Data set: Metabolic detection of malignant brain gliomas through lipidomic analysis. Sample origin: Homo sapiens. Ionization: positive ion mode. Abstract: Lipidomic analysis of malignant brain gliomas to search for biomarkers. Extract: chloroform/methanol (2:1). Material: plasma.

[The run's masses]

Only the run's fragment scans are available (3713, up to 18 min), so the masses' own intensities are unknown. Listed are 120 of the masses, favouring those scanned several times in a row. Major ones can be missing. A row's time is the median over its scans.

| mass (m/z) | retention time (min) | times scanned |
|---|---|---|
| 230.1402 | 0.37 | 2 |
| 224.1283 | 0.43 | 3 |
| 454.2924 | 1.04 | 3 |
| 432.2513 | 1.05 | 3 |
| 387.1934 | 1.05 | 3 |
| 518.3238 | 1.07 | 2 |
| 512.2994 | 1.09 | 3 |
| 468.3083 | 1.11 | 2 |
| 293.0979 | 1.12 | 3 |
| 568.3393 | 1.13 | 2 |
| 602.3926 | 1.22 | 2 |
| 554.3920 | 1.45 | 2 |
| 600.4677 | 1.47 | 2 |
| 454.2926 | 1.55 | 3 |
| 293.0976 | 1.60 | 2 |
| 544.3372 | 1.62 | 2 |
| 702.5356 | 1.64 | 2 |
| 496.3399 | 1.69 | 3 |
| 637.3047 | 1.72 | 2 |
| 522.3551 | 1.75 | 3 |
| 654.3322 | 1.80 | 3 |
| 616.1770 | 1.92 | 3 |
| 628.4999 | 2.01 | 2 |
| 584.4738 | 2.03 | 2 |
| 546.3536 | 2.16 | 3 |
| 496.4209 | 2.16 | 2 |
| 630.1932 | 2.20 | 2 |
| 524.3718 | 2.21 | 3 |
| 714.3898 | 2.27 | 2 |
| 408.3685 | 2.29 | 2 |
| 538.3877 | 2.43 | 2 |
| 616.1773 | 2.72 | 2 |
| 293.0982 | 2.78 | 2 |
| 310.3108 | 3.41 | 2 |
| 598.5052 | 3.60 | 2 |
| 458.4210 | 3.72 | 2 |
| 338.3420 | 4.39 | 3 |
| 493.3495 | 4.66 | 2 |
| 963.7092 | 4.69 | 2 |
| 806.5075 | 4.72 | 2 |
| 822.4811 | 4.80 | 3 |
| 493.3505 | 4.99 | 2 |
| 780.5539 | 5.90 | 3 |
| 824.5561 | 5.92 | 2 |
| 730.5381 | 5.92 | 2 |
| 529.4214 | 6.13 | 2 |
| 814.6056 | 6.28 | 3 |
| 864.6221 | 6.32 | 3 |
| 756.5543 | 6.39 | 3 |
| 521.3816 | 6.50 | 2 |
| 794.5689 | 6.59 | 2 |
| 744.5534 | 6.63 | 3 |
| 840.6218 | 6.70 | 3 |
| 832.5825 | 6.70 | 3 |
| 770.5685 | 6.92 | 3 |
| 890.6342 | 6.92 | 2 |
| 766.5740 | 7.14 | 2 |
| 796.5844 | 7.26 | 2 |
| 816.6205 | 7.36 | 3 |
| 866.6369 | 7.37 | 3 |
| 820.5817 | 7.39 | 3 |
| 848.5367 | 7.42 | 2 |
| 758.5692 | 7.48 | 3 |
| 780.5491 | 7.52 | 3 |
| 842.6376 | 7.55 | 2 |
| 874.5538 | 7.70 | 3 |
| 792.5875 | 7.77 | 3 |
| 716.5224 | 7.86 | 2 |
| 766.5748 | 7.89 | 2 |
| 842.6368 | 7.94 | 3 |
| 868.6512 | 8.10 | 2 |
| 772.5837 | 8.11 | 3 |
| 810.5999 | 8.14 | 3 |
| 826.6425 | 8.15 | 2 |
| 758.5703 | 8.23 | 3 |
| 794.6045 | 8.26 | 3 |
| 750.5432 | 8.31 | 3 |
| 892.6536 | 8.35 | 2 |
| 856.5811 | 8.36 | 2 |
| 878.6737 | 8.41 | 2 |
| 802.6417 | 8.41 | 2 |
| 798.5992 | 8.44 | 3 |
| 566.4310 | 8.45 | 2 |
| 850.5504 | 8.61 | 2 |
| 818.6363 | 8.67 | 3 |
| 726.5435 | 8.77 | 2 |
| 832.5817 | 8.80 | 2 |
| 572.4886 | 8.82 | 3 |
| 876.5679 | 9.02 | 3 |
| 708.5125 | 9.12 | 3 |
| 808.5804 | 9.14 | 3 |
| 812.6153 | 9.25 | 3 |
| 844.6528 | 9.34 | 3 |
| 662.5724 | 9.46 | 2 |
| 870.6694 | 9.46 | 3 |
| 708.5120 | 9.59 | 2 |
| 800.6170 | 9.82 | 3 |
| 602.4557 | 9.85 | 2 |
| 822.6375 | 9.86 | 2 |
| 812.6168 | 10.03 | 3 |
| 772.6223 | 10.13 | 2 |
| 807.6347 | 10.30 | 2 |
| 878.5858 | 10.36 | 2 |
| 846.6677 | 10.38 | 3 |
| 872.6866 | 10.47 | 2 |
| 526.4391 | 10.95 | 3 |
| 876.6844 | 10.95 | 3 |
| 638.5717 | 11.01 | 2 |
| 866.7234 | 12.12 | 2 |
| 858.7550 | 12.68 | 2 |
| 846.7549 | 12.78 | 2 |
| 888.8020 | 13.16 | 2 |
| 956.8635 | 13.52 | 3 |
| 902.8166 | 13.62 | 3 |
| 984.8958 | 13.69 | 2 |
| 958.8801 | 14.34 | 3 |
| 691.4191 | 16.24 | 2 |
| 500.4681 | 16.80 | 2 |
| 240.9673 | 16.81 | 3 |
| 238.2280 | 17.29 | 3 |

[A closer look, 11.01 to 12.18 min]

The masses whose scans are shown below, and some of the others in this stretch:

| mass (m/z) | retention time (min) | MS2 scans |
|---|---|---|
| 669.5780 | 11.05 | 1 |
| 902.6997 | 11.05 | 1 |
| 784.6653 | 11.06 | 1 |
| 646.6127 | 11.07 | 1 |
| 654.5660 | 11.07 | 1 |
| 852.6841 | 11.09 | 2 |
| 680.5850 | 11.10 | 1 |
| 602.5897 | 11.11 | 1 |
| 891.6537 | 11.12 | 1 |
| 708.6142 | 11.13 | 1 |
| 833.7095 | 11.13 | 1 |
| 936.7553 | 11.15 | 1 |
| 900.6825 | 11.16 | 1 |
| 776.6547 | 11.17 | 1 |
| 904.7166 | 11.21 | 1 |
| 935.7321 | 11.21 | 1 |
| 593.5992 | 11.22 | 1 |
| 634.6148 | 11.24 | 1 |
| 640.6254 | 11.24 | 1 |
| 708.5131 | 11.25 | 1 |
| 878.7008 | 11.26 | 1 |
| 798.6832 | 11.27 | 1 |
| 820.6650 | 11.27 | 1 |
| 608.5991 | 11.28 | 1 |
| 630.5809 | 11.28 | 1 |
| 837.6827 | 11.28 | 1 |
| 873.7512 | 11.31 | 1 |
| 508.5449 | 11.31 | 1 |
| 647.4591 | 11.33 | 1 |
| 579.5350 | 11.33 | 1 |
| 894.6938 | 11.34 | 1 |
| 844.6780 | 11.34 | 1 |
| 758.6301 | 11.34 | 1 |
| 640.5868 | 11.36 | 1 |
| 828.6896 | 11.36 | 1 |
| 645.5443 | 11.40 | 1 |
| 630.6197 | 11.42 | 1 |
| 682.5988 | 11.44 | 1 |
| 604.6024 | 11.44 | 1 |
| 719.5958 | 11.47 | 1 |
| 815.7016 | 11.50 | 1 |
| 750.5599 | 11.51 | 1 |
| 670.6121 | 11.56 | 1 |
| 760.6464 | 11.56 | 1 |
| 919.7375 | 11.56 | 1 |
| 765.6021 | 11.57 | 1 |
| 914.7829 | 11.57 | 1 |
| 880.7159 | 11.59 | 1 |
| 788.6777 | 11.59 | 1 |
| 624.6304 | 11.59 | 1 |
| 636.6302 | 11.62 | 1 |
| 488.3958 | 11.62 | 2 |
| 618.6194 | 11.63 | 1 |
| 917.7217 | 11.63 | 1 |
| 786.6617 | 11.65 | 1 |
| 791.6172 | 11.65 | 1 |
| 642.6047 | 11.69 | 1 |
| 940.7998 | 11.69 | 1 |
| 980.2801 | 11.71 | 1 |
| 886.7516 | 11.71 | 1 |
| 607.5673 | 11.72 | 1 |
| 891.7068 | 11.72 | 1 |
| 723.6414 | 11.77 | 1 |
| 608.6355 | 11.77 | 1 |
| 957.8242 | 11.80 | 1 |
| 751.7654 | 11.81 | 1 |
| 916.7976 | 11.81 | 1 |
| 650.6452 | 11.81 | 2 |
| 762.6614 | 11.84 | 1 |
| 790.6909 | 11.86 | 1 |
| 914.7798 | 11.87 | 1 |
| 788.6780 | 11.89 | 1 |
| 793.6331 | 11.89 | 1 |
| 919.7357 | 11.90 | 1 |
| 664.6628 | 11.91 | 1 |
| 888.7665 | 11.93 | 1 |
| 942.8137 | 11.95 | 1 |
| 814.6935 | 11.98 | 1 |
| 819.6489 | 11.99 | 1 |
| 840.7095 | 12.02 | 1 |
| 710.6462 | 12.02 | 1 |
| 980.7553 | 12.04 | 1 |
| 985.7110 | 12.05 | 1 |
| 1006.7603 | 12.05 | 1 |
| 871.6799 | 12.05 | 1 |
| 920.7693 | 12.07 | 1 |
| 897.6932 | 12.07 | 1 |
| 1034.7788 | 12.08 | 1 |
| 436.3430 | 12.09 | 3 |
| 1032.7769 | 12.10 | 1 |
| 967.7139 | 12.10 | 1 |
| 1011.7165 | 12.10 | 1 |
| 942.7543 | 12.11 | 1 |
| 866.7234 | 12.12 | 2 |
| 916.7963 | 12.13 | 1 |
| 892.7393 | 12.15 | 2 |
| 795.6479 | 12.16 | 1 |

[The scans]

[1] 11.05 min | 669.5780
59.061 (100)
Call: Best ion formula, uncertain: C39H77N2O6+. This ion alone may not settle the call.
Peaks:
  59.061 C2H7N2+

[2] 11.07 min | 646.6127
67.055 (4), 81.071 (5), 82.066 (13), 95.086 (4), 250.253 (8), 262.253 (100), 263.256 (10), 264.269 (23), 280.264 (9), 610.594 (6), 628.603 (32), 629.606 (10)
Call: Likely formula C42H79NO3 ([M+H]+, ion C42H80NO3+).
Peaks:
  67.055 C5H7+
  81.071 C6H9+
  82.066 C5H8N+
  95.086 C7H11+
  250.253 C17H32N+
  262.253 C18H32N+
  264.269 C18H34N+
  280.264 C18H34NO+
  610.594 C42H76NO+ (2 H2O lost)
  628.603 C42H78NO2+ (H2O lost)

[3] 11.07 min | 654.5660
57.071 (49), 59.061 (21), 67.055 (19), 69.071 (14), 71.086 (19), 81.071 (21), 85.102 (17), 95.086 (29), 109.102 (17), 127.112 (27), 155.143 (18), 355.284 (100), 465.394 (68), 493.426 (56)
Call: Level 3: TG 36:1 | C39H72O6 | [M+NH4]+.
Peaks:
  57.071 C4H9+
  67.055 C5H7+
  69.071 C5H9+
  71.086 C5H11+
  81.071 C6H9+
  85.102 C6H13+
  95.086 C7H11+
  109.102 C8H13+
  127.112 C8H15O+
  155.143 C10H19O+
  355.284 C21H39O4+
  465.394 C29H53O4+
  493.426 C31H57O4+

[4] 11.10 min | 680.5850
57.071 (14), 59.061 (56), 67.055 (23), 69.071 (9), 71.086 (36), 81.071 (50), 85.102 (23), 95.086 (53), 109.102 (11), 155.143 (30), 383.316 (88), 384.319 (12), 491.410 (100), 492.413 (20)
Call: Level 3: TG 38:2 | C41H74O6 | [M+NH4]+.
Peaks:
  57.071 C4H9+
  67.055 C5H7+
  69.071 C5H9+
  71.086 C5H11+
  81.071 C6H9+
  85.102 C6H13+
  95.086 C7H11+
  109.102 C8H13+
  155.143 C10H19O+
  383.316 C23H43O4+
  491.410 C31H55O4+

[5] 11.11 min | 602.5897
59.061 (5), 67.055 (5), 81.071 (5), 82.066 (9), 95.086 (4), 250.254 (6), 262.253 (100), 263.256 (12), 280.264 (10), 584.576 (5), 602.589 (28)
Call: Tentatively the lipid Cer 40:2;O2 (C40H77NO3, [M+H-H2O]+).
Peaks:
  67.055 C5H7+
  81.071 C6H9+
  82.066 C5H8N+
  95.086 C7H11+
  250.254 C17H32N+
  262.253 C18H32N+
  280.264 C18H34NO+
  602.589 precursor

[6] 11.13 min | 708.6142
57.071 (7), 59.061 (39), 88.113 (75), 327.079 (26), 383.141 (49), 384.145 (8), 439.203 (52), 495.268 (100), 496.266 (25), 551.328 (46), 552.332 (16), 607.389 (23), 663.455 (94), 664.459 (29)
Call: Best ion formula, uncertain: C43H82NO6+. This spectrum alone may not be enough to confirm it. Much of the strong signal is not assigned to this ion.

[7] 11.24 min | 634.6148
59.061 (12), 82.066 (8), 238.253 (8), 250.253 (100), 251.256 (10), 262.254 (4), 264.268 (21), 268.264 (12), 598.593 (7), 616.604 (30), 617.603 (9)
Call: Likely formula C41H79NO3 ([M+H]+, ion C41H80NO3+).
Peaks:
  82.066 C5H8N+
  238.253 C16H32N+
  250.253 C17H32N+
  262.254 C18H32N+
  264.268 C18H34N+
  268.264 C17H34NO+
  598.593 C41H76NO+ (2 H2O lost)
  616.604 C41H78NO2+ (H2O lost)

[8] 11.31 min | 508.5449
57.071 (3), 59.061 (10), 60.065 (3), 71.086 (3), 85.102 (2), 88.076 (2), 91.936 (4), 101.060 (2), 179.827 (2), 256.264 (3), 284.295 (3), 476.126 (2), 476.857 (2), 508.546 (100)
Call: Best ion formula, uncertain: C34H70NO+. This scan alone may not settle the call.

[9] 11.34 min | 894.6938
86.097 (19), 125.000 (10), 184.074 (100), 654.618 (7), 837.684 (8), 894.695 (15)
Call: Likely formula C52H96NO8P ([M+H]+, ion C52H97NO8P+). Class: Glycerophospholipids.
Peaks:
  86.097 C5H12N+
  125.000 C2H6O4P+
  184.074 C5H15NO4P+
  894.695 precursor

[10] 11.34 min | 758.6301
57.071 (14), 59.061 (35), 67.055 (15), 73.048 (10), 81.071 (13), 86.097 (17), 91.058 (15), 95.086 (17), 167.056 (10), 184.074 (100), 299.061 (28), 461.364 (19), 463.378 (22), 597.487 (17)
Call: The ion is best explained as C47H84NO6+.
Peaks:
  57.071 C4H9+
  67.055 C5H7+
  81.071 C6H9+
  86.097 C5H12N+
  95.086 C7H11+
  167.056 C5H11O6+
  461.364 C29H49O4+
  463.378 C29H51O4+
  597.487 C39H65O4+

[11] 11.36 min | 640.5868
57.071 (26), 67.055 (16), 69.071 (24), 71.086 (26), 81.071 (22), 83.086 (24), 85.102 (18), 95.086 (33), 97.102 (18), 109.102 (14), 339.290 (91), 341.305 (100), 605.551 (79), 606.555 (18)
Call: diacylglycerol; DG 18:0_18:1; C39H74O5; [M+NH4]+.
Peaks:
  57.071 C4H9+
  67.055 C5H7+
  69.071 C5H9+
  71.086 C5H11+
  81.071 C6H9+
  83.086 C6H11+
  85.102 C6H13+
  95.086 C7H11+
  97.102 C7H13+
  109.102 C8H13+
  339.290 C21H39O3+
  341.305 C21H41O3+
  605.551 C39H73O4+ (H2O + NH3 lost)

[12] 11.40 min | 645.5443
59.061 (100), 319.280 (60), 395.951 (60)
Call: Appears at about the same time as scan 11, and the two masses fit one molecule, C39H74O5, as [M+NH4]+ there and [M+Na]+ here. That would make the ion C39H74NaO5+.

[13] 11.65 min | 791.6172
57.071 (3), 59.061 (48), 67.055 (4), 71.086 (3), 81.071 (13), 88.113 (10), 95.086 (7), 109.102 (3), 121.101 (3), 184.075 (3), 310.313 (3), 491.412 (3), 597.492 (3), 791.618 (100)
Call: Best ion formula, uncertain: C49H84NaO6+. This ion alone may not settle the call.

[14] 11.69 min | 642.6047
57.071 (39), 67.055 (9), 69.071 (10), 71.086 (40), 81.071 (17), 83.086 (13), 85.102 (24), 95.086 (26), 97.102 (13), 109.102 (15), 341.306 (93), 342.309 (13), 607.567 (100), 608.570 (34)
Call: DG 18:0_18:0, C39H76O5, [M+NH4]+; diacylglycerol by its class-specific fragments.
Peaks:
  57.071 C4H9+
  67.055 C5H7+
  69.071 C5H9+
  71.086 C5H11+
  81.071 C6H9+
  83.086 C6H11+
  85.102 C6H13+
  95.086 C7H11+
  97.102 C7H13+
  109.102 C8H13+
  341.306 C21H41O3+
  607.567 C39H75O4+ (H2O + NH3 lost)

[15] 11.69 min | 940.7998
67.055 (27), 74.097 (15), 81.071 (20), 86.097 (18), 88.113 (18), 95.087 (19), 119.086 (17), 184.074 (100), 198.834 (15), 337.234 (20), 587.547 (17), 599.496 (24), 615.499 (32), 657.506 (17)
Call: By mass alone: 119.086 C9H11+, 95.087 C7H11+, 88.113 C5H14N+, 86.097 C5H12N+, 81.071 C6H9+, 74.097 C4H12N+, 67.055 C5H7+. No formula scored well. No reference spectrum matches.

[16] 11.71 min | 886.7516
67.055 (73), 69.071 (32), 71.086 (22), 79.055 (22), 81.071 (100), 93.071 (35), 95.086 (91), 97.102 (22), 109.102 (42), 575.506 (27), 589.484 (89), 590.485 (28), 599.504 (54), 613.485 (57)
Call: Best ion formula, uncertain: C55H100NO7+.
Peaks:
  67.055 C5H7+
  69.071 C5H9+
  71.086 C5H11+
  79.055 C6H7+
  81.071 C6H9+
  93.071 C7H9+
  95.086 C7H11+
  97.102 C7H13+
  109.102 C8H13+
  575.506 C37H67O4+
  589.484 C37H65O5+
  599.504 C39H67O4+
  613.485 C39H65O5+

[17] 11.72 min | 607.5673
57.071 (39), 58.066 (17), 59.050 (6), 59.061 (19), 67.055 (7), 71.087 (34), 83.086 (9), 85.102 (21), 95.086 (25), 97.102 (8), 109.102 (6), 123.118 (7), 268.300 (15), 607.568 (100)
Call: Appears at about the same time as scan 14, and the two masses fit one molecule, C39H76O5, as [M+NH4]+ there and [M+H-H2O]+ here. That would make the ion C39H75O4+.
Peaks:
  57.071 C4H9+
  59.050 C3H7O+
  67.055 C5H7+
  71.087 C5H11+
  83.086 C6H11+
  85.102 C6H13+
  95.086 C7H11+
  97.102 C7H13+
  109.102 C8H13+
  123.118 C9H15+
  607.568 precursor

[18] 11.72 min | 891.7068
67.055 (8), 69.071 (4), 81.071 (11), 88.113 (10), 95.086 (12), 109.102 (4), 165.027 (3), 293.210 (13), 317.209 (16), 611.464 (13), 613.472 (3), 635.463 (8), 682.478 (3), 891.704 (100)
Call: Best ion formula, uncertain: C55H96NaO7+.
Peaks:
  67.055 C5H7+
  69.071 C5H9+
  81.071 C6H9+
  95.086 C7H11+
  109.102 C8H13+
  293.210 C16H30NaO3+
  317.209 C18H30NaO3+
  682.478 C40H67NaO7+•
  891.704 precursor

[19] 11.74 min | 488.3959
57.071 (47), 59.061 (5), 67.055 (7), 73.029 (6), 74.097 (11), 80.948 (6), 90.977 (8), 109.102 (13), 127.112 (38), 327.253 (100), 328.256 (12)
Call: Best ion formula, uncertain: C27H54NO6+.
Peaks:
  57.071 C4H9+
  67.055 C5H7+
  73.029 C3H5O2+
  109.102 C8H13+
  127.112 C8H15O+
  327.253 C19H35O4+

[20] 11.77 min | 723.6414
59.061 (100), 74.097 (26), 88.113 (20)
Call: Best ion formula, uncertain: C47H83N2O3+. This ion alone may not settle the call.
Peaks:
  59.061 C2H7N2+
  74.097 C4H12N+
  88.113 C5H14N+

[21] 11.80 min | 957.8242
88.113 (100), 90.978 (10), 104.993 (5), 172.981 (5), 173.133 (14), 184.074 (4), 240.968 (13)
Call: Best ion formula, uncertain: C59H109N2O7+. This ion alone may not settle the call.
Peaks:
  88.113 C5H14N+
  173.133 C13H17+

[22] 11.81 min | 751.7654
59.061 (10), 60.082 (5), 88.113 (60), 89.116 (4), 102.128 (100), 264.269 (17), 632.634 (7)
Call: Likely formula C48H95NO3 ([M+NH4]+, ion C48H99N2O3+). This scan alone may not settle the call.
Peaks:
  59.061 C2H7N2+
  60.082 C3H10N+
  88.113 C5H14N+
  102.128 C6H16N+
  264.269 C18H34N+

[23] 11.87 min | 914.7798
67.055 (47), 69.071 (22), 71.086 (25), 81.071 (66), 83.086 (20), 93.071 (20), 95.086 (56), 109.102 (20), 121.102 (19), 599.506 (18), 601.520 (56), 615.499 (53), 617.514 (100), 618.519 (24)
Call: Best ion formula, uncertain: C57H104NO7+.
Peaks:
  67.055 C5H7+
  69.071 C5H9+
  71.086 C5H11+
  81.071 C6H9+
  83.086 C6H11+
  93.071 C7H9+
  95.086 C7H11+
  109.102 C8H13+
  121.102 C9H13+
  599.506 C39H67O4+
  601.520 C39H69O4+
  615.499 C39H67O5+
  617.514 C39H69O5+

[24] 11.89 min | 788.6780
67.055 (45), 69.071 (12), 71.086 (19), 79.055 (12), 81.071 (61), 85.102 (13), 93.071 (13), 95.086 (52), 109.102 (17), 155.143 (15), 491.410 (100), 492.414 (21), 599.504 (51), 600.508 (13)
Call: Lipid: TG 46:4 (C49H86O6, [M+NH4]+).
Peaks:
  67.055 C5H7+
  69.071 C5H9+
  71.086 C5H11+
  79.055 C6H7+
  81.071 C6H9+
  85.102 C6H13+
  93.071 C7H9+
  95.086 C7H11+
  109.102 C8H13+
  155.143 C10H19O+
  491.410 C31H55O4+
  599.504 C39H67O4+

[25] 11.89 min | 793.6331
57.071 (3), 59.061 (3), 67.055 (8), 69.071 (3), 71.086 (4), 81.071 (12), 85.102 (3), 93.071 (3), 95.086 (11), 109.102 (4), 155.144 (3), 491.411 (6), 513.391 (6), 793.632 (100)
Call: Appears at about the same time as scan 24, and together they fit one molecule, C49H86O6, as [M+NH4]+ there and [M+Na]+ here. The ion is then C49H86NaO6+.
Peaks:
  57.071 C4H9+
  67.055 C5H7+
  69.071 C5H9+
  71.086 C5H11+
  81.071 C6H9+
  85.102 C6H13+
  93.071 C7H9+
  95.086 C7H11+
  109.102 C8H13+
  155.144 C10H19O+
  513.391 C31H54NaO4+
  793.632 precursor

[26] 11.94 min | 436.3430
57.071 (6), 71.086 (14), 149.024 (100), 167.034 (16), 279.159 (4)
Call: Likely formula C26H42O4 ([M+NH4]+, ion C26H46NO4+). Class: Benzene and substituted derivatives.
Possible structures for C26H42O4 [M+NH4]+ (probability):
  Dinonyl phthalate, CCCCCCCCCOC(=O)c1ccccc1C(=O)OCCCCCCCCC 0.11
  Octyl decyl phthalate, CCCCCCCCCCOC(=O)c1ccccc1C(=O)OCCCCCCCC 0.05
  1-O-heptyl 2-O-undecyl benzene-1,2-dicarboxylate, CCCCCCCCCCCOC(=O)c1ccccc1C(=O)OCCCCCCC 0.04
  bis(2-ethylheptyl) benzene-1,2-dicarboxylate, CCCCCC(CC)COC(=O)c1ccccc1C(=O)OCC(CC)CCCCC 0.03
  none of these 0.77
Peaks:
  57.071 C4H9+
  71.086 C5H11+
  149.024 C8H5O3+
  167.034 C8H7O4+

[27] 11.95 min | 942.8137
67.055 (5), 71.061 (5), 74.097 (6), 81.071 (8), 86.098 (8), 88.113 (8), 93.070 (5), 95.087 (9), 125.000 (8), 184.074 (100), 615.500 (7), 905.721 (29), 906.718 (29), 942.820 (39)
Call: By mass alone: 95.087 C7H11+, 88.113 C5H14N+, 86.098 C5H12N+, 81.071 C6H9+, 74.097 C4H12N+, 71.061 C3H7N2+, 67.055 C5H7+. No formula scored well. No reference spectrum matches.

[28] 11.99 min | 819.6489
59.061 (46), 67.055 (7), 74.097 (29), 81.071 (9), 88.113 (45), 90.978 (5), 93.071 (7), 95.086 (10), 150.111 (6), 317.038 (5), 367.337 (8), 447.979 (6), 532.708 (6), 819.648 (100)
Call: The ion is C51H88NaO6+. This ion alone may not settle the call. Much of the strong signal is not assigned to this ion.

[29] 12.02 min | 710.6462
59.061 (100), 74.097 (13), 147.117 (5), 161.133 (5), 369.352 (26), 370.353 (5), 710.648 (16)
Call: Best ion formula, uncertain: C47H84NO3+. This scan alone may not settle the call. Much of the strong signal is not assigned to this ion.

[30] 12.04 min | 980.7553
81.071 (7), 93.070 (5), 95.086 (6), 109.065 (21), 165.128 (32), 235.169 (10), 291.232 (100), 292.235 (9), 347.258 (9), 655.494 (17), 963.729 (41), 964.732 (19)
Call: Likely formula C60H98O9 ([M+NH4]+, ion C60H102NO9+).
Possible structures for C60H98O9 [M+NH4]+ (probability):
  CCCCCc1cc(C)c(CCCCCCCCC(=O)OCC(COC(=O)CCCCCCCCc2oc(CCCCC)cc2C)OC(=O)CCCCCCCCc2oc(CCCCC)cc2C)o1 (in silico) 0.15
  none of these 0.85
Peaks:
  81.071 C6H9+
  93.070 C7H9+
  95.086 C7H11+
  109.065 C7H9O+
  165.128 C11H17O+
  235.169 C15H23O2+
  291.232 C19H31O2+
  347.258 C22H35O3+
  655.494 C41H67O6+
  963.729 C60H99O9+ (NH3 lost)

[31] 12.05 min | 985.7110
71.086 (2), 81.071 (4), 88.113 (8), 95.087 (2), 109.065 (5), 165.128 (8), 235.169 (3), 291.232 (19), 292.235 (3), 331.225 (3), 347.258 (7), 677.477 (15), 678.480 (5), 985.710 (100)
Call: Comes out with scan 30, and together they fit one molecule, C60H98O9, as [M+NH4]+ there and [M+Na]+ here. That would make the ion C60H98NaO9+.
Peaks:
  71.086 C5H11+
  81.071 C6H9+
  95.087 C7H11+
  109.065 C7H9O+
  165.128 C11H17O+
  235.169 C15H23O2+
  331.225 C19H32NaO3+
  677.477 C41H66NaO6+
  985.710 precursor

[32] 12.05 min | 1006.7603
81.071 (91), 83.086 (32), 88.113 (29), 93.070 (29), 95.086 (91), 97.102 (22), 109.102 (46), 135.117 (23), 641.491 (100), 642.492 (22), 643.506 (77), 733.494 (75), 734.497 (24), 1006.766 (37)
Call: By mass alone: 135.117 C10H15+, 109.102 C8H13+, 97.102 C7H13+, 95.086 C7H11+, 93.070 C7H9+, 88.113 C5H14N+, 83.086 C6H11+, 81.071 C6H9+. No formula scored well. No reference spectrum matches.

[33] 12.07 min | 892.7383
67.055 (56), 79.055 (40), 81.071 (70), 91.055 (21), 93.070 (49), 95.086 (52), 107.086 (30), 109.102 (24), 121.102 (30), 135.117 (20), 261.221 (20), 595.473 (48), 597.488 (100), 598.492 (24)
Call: Level 3: TG 54:8 | C57H94O6 | [M+NH4]+.
Peaks:
  67.055 C5H7+
  79.055 C6H7+
  81.071 C6H9+
  91.055 C7H7+
  93.070 C7H9+
  95.086 C7H11+
  107.086 C8H11+
  109.102 C8H13+
  121.102 C9H13+
  135.117 C10H15+
  261.221 C18H29O+
  595.473 C39H63O4+
  597.488 C39H65O4+

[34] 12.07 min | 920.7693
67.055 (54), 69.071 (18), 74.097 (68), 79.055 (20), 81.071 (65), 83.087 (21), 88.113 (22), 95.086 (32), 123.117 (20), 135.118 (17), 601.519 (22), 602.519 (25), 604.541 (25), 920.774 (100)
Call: Best ion formula, uncertain: C59H102NO6+. Class: Glycerolipids.
Peaks:
  67.055 C5H7+
  69.071 C5H9+
  79.055 C6H7+
  81.071 C6H9+
  83.087 C6H11+
  95.086 C7H11+
  123.117 C9H15+
  135.118 C10H15+
  601.519 C39H69O4+
  602.519 C38H68NO4+
  920.774 precursor

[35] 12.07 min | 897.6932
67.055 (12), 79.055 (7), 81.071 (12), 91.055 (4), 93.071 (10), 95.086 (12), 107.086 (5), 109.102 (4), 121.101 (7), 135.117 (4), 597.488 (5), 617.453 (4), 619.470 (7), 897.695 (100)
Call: Appears at about the same time as scan 33, and together they fit one molecule, C57H94O6, as [M+NH4]+ there and [M+Na]+ here. So this ion is probably C57H94NaO6+.
Peaks:
  67.055 C5H7+
  79.055 C6H7+
  81.071 C6H9+
  91.055 C7H7+
  93.071 C7H9+
  95.086 C7H11+
  107.086 C8H11+
  109.102 C8H13+
  121.101 C9H13+
  135.117 C10H15+
  617.453 C39H62NaO4+
  619.470 C39H64NaO4+
  897.695 precursor

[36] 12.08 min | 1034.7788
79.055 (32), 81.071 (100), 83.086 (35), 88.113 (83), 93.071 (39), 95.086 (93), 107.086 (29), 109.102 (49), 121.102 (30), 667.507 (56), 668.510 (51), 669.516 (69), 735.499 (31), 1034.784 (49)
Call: By mass alone: 121.102 C9H13+, 109.102 C8H13+, 107.086 C8H11+, 95.086 C7H11+, 93.071 C7H9+, 88.113 C5H14N+, 83.086 C6H11+, 81.071 C6H9+, 79.055 C6H7+. No formula scored well. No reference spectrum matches.

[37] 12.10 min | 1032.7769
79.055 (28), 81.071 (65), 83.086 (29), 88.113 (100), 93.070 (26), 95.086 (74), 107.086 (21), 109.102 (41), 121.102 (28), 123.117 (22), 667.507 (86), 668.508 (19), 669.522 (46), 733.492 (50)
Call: By mass alone: 123.117 C9H15+, 121.102 C9H13+, 109.102 C8H13+, 107.086 C8H11+, 95.086 C7H11+, 93.070 C7H9+, 88.113 C5H14N+, 83.086 C6H11+, 81.071 C6H9+, 79.055 C6H7+. No formula scored well. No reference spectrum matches.

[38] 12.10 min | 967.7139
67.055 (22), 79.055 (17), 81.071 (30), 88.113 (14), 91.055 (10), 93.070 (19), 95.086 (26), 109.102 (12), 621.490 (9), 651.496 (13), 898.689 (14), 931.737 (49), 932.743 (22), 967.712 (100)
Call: By mass alone: 109.102 C8H13+, 95.086 C7H11+, 93.070 C7H9+, 91.055 C7H7+, 88.113 C5H14N+, 81.071 C6H9+, 79.055 C6H7+, 67.055 C5H7+. No formula scored well. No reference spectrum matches.

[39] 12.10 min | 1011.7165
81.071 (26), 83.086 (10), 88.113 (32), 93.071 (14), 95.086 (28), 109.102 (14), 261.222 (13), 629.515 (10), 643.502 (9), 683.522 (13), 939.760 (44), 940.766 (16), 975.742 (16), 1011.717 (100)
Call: Losses from the precursor: HCl to 975.742. By mass alone: 109.102 C8H13+, 95.086 C7H11+, 93.071 C7H9+, 88.113 C5H14N+, 83.086 C6H11+, 81.071 C6H9+. No formula scored well. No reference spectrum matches.

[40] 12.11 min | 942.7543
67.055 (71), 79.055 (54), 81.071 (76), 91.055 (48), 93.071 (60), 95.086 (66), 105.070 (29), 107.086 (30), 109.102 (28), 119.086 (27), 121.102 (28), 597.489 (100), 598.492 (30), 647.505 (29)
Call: Best ion formula, uncertain: C59H101NNaO6+. This ion alone may not settle the call.
Peaks:
  67.055 C5H7+
  79.055 C6H7+
  81.071 C6H9+
  91.055 C7H7+
  93.071 C7H9+
  95.086 C7H11+
  105.070 C8H9+
  107.086 C8H11+
  109.102 C8H13+
  119.086 C9H11+
  121.102 C9H13+

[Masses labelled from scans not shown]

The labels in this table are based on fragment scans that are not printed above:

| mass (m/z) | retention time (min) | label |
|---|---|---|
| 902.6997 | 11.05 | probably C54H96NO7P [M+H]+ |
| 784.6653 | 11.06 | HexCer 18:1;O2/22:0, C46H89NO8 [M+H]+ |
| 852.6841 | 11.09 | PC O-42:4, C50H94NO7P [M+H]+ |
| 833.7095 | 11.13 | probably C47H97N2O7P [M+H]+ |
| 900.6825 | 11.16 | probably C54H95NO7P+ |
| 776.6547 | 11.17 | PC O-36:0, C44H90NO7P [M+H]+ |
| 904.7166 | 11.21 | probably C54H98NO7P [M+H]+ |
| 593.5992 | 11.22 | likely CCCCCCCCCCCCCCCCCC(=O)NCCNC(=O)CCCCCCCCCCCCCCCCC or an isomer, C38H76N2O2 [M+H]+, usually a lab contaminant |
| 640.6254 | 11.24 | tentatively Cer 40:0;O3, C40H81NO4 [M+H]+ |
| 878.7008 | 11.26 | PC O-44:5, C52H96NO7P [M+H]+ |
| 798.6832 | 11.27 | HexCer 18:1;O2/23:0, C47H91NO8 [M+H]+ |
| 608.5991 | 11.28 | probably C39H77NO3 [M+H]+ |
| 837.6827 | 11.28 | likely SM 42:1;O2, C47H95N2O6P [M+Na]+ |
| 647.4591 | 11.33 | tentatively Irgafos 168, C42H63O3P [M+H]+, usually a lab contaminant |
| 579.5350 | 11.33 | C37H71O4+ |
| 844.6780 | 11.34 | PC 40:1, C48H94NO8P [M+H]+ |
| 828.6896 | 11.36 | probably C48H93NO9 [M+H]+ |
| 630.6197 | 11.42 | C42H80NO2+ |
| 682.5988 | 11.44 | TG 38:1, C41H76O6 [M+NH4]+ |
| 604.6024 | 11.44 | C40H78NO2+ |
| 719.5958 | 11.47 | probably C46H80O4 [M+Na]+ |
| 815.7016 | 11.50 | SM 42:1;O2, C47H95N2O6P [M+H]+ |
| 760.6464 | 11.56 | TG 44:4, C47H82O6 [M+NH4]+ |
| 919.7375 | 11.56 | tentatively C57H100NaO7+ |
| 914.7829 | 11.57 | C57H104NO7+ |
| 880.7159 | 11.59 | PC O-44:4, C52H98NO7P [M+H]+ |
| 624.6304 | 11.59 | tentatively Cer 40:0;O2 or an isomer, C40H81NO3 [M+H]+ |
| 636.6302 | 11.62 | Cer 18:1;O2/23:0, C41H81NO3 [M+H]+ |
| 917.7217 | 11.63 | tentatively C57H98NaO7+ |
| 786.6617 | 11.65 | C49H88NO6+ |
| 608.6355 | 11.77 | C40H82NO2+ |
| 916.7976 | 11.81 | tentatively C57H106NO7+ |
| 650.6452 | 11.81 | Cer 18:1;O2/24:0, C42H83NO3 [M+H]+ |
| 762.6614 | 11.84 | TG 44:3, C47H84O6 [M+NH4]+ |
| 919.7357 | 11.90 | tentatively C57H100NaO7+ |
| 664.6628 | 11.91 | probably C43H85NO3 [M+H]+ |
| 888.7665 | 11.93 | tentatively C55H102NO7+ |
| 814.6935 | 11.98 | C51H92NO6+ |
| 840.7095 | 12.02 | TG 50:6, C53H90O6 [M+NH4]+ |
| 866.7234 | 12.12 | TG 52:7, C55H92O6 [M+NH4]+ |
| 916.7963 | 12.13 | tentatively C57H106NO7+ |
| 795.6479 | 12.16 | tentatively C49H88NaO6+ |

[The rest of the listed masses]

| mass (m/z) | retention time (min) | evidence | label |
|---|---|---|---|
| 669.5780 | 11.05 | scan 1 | tentatively C39H77N2O6+ |
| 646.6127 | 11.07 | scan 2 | probably C42H79NO3 [M+H]+ |
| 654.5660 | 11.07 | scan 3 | TG 36:1, C39H72O6 [M+NH4]+ |
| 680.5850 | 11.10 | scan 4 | TG 38:2, C41H74O6 [M+NH4]+ |
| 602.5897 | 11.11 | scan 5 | tentatively Cer 40:2;O2, C40H77NO3 [M+H-H2O]+ |
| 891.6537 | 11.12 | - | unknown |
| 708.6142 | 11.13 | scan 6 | tentatively C43H82NO6+ (the spectrum may be mixed) |
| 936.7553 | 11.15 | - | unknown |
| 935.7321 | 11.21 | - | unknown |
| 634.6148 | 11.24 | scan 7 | probably C41H79NO3 [M+H]+ |
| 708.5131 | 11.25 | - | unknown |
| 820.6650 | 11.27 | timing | probably [M+Na]+ of the molecule that gives 798.6832 (HexCer 18:1;O2/23:0) |
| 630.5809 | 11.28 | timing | probably [M+Na]+ of the molecule that gives 608.5991 (C39H77NO3) |
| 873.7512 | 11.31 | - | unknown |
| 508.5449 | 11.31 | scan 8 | tentatively C34H70NO+ |
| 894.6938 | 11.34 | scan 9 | probably C52H96NO8P [M+H]+ |
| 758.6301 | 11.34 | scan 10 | C47H84NO6+ |
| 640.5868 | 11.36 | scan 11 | DG 18:0_18:1, C39H74O5 [M+NH4]+ |
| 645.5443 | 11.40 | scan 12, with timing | probably [M+Na]+ of the molecule that gives 640.5868 (DG 18:0_18:1) |
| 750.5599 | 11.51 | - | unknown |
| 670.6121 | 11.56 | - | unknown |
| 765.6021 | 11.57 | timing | probably [M+Na]+ of the molecule that gives 760.6464 (TG 44:4) |
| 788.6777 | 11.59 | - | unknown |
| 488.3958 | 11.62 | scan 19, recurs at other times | tentatively C27H54NO6+ (perhaps background, or a peak's tail) |
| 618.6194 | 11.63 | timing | probably [M+H-H2O]+ of the molecule that gives 636.6302 (Cer 18:1;O2/23:0) |
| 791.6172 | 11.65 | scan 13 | tentatively C49H84NaO6+ |
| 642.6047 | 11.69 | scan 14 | DG 18:0_18:0, C39H76O5 [M+NH4]+ |
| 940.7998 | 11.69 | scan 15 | unknown |
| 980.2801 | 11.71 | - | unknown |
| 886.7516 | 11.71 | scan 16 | tentatively C55H100NO7+ |
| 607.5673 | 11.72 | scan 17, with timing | probably [M+H-H2O]+ of the molecule that gives 642.6047 (DG 18:0_18:0) |
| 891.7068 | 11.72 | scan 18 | tentatively C55H96NaO7+ |
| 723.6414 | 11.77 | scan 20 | tentatively C47H83N2O3+ |
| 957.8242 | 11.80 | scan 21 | tentatively C59H109N2O7+ |
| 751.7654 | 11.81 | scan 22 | probably C48H95NO3 [M+NH4]+ |
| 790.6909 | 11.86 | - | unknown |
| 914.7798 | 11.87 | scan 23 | tentatively C57H104NO7+ |
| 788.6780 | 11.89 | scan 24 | TG 46:4, C49H86O6 [M+NH4]+ |
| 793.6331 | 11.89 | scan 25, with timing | probably [M+Na]+ of the molecule that gives 788.6780 (TG 46:4) |
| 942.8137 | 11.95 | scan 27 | unknown |
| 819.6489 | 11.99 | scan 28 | probably C51H88NaO6+ (the spectrum may be mixed) |
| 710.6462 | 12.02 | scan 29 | tentatively C47H84NO3+ (the spectrum may be mixed) |
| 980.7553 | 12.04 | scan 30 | probably C60H98O9 [M+NH4]+ |
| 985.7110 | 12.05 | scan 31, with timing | probably [M+Na]+ of the molecule that gives 980.7553 (C60H98O9) |
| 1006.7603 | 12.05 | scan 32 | unknown |
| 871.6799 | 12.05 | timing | probably [M+Na]+ of the molecule that gives 866.7234 (TG 52:7) |
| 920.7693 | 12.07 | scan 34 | tentatively C59H102NO6+ |
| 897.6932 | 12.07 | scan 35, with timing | probably [M+Na]+ of the molecule that gives 892.7393 (TG 54:8) |
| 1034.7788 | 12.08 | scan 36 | unknown |
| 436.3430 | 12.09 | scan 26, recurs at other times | probably C26H42O4 [M+NH4]+ (perhaps background, or a peak's tail) |
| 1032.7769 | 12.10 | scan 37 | unknown |
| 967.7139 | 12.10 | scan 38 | unknown |
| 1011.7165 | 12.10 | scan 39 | unknown |
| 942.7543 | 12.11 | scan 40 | tentatively C59H101NNaO6+ |
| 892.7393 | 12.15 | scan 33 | TG 54:8, C57H94O6 [M+NH4]+ |

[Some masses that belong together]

- At 11.27 min, 2 masses probably come from one molecule, HexCer 18:1;O2/23:0 (C47H91NO8): 798.6832 [M+H]+ and 820.6650 [M+Na]+.
- At 11.28 min, 2 masses probably come from one molecule, C39H77NO3: 608.5991 [M+H]+ and 630.5809 [M+Na]+.
- At 11.36 min, 2 masses probably come from one molecule, DG 18:0_18:1 (C39H74O5): 640.5868 [M+NH4]+ and 645.5443 [M+Na]+.
- At 11.56 min, 2 masses probably come from one molecule, TG 44:4 (C47H82O6): 760.6464 [M+NH4]+ and 765.6021 [M+Na]+.
- At 11.62 min, 2 masses probably come from one molecule, Cer 18:1;O2/23:0 (C41H81NO3): 636.6302 [M+H]+ and 618.6194 [M+H-H2O]+.
- At 11.69 min, 2 masses probably come from one molecule, DG 18:0_18:0 (C39H76O5): 642.6047 [M+NH4]+ and 607.5673 [M+H-H2O]+.
- At 11.89 min, 2 masses probably come from one molecule, TG 46:4 (C49H86O6): 788.6780 [M+NH4]+ and 793.6331 [M+Na]+.
- At 12.04 min, 2 masses probably come from one molecule, C60H98O9: 980.7553 [M+NH4]+ and 985.7110 [M+Na]+.
- At 12.12 min, 2 masses probably come from one molecule, TG 52:7 (C55H92O6): 866.7234 [M+NH4]+ and 871.6799 [M+Na]+.
- At 12.15 min, 2 masses probably come from one molecule, TG 54:8 (C57H94O6): 892.7393 [M+NH4]+ and 897.6932 [M+Na]+.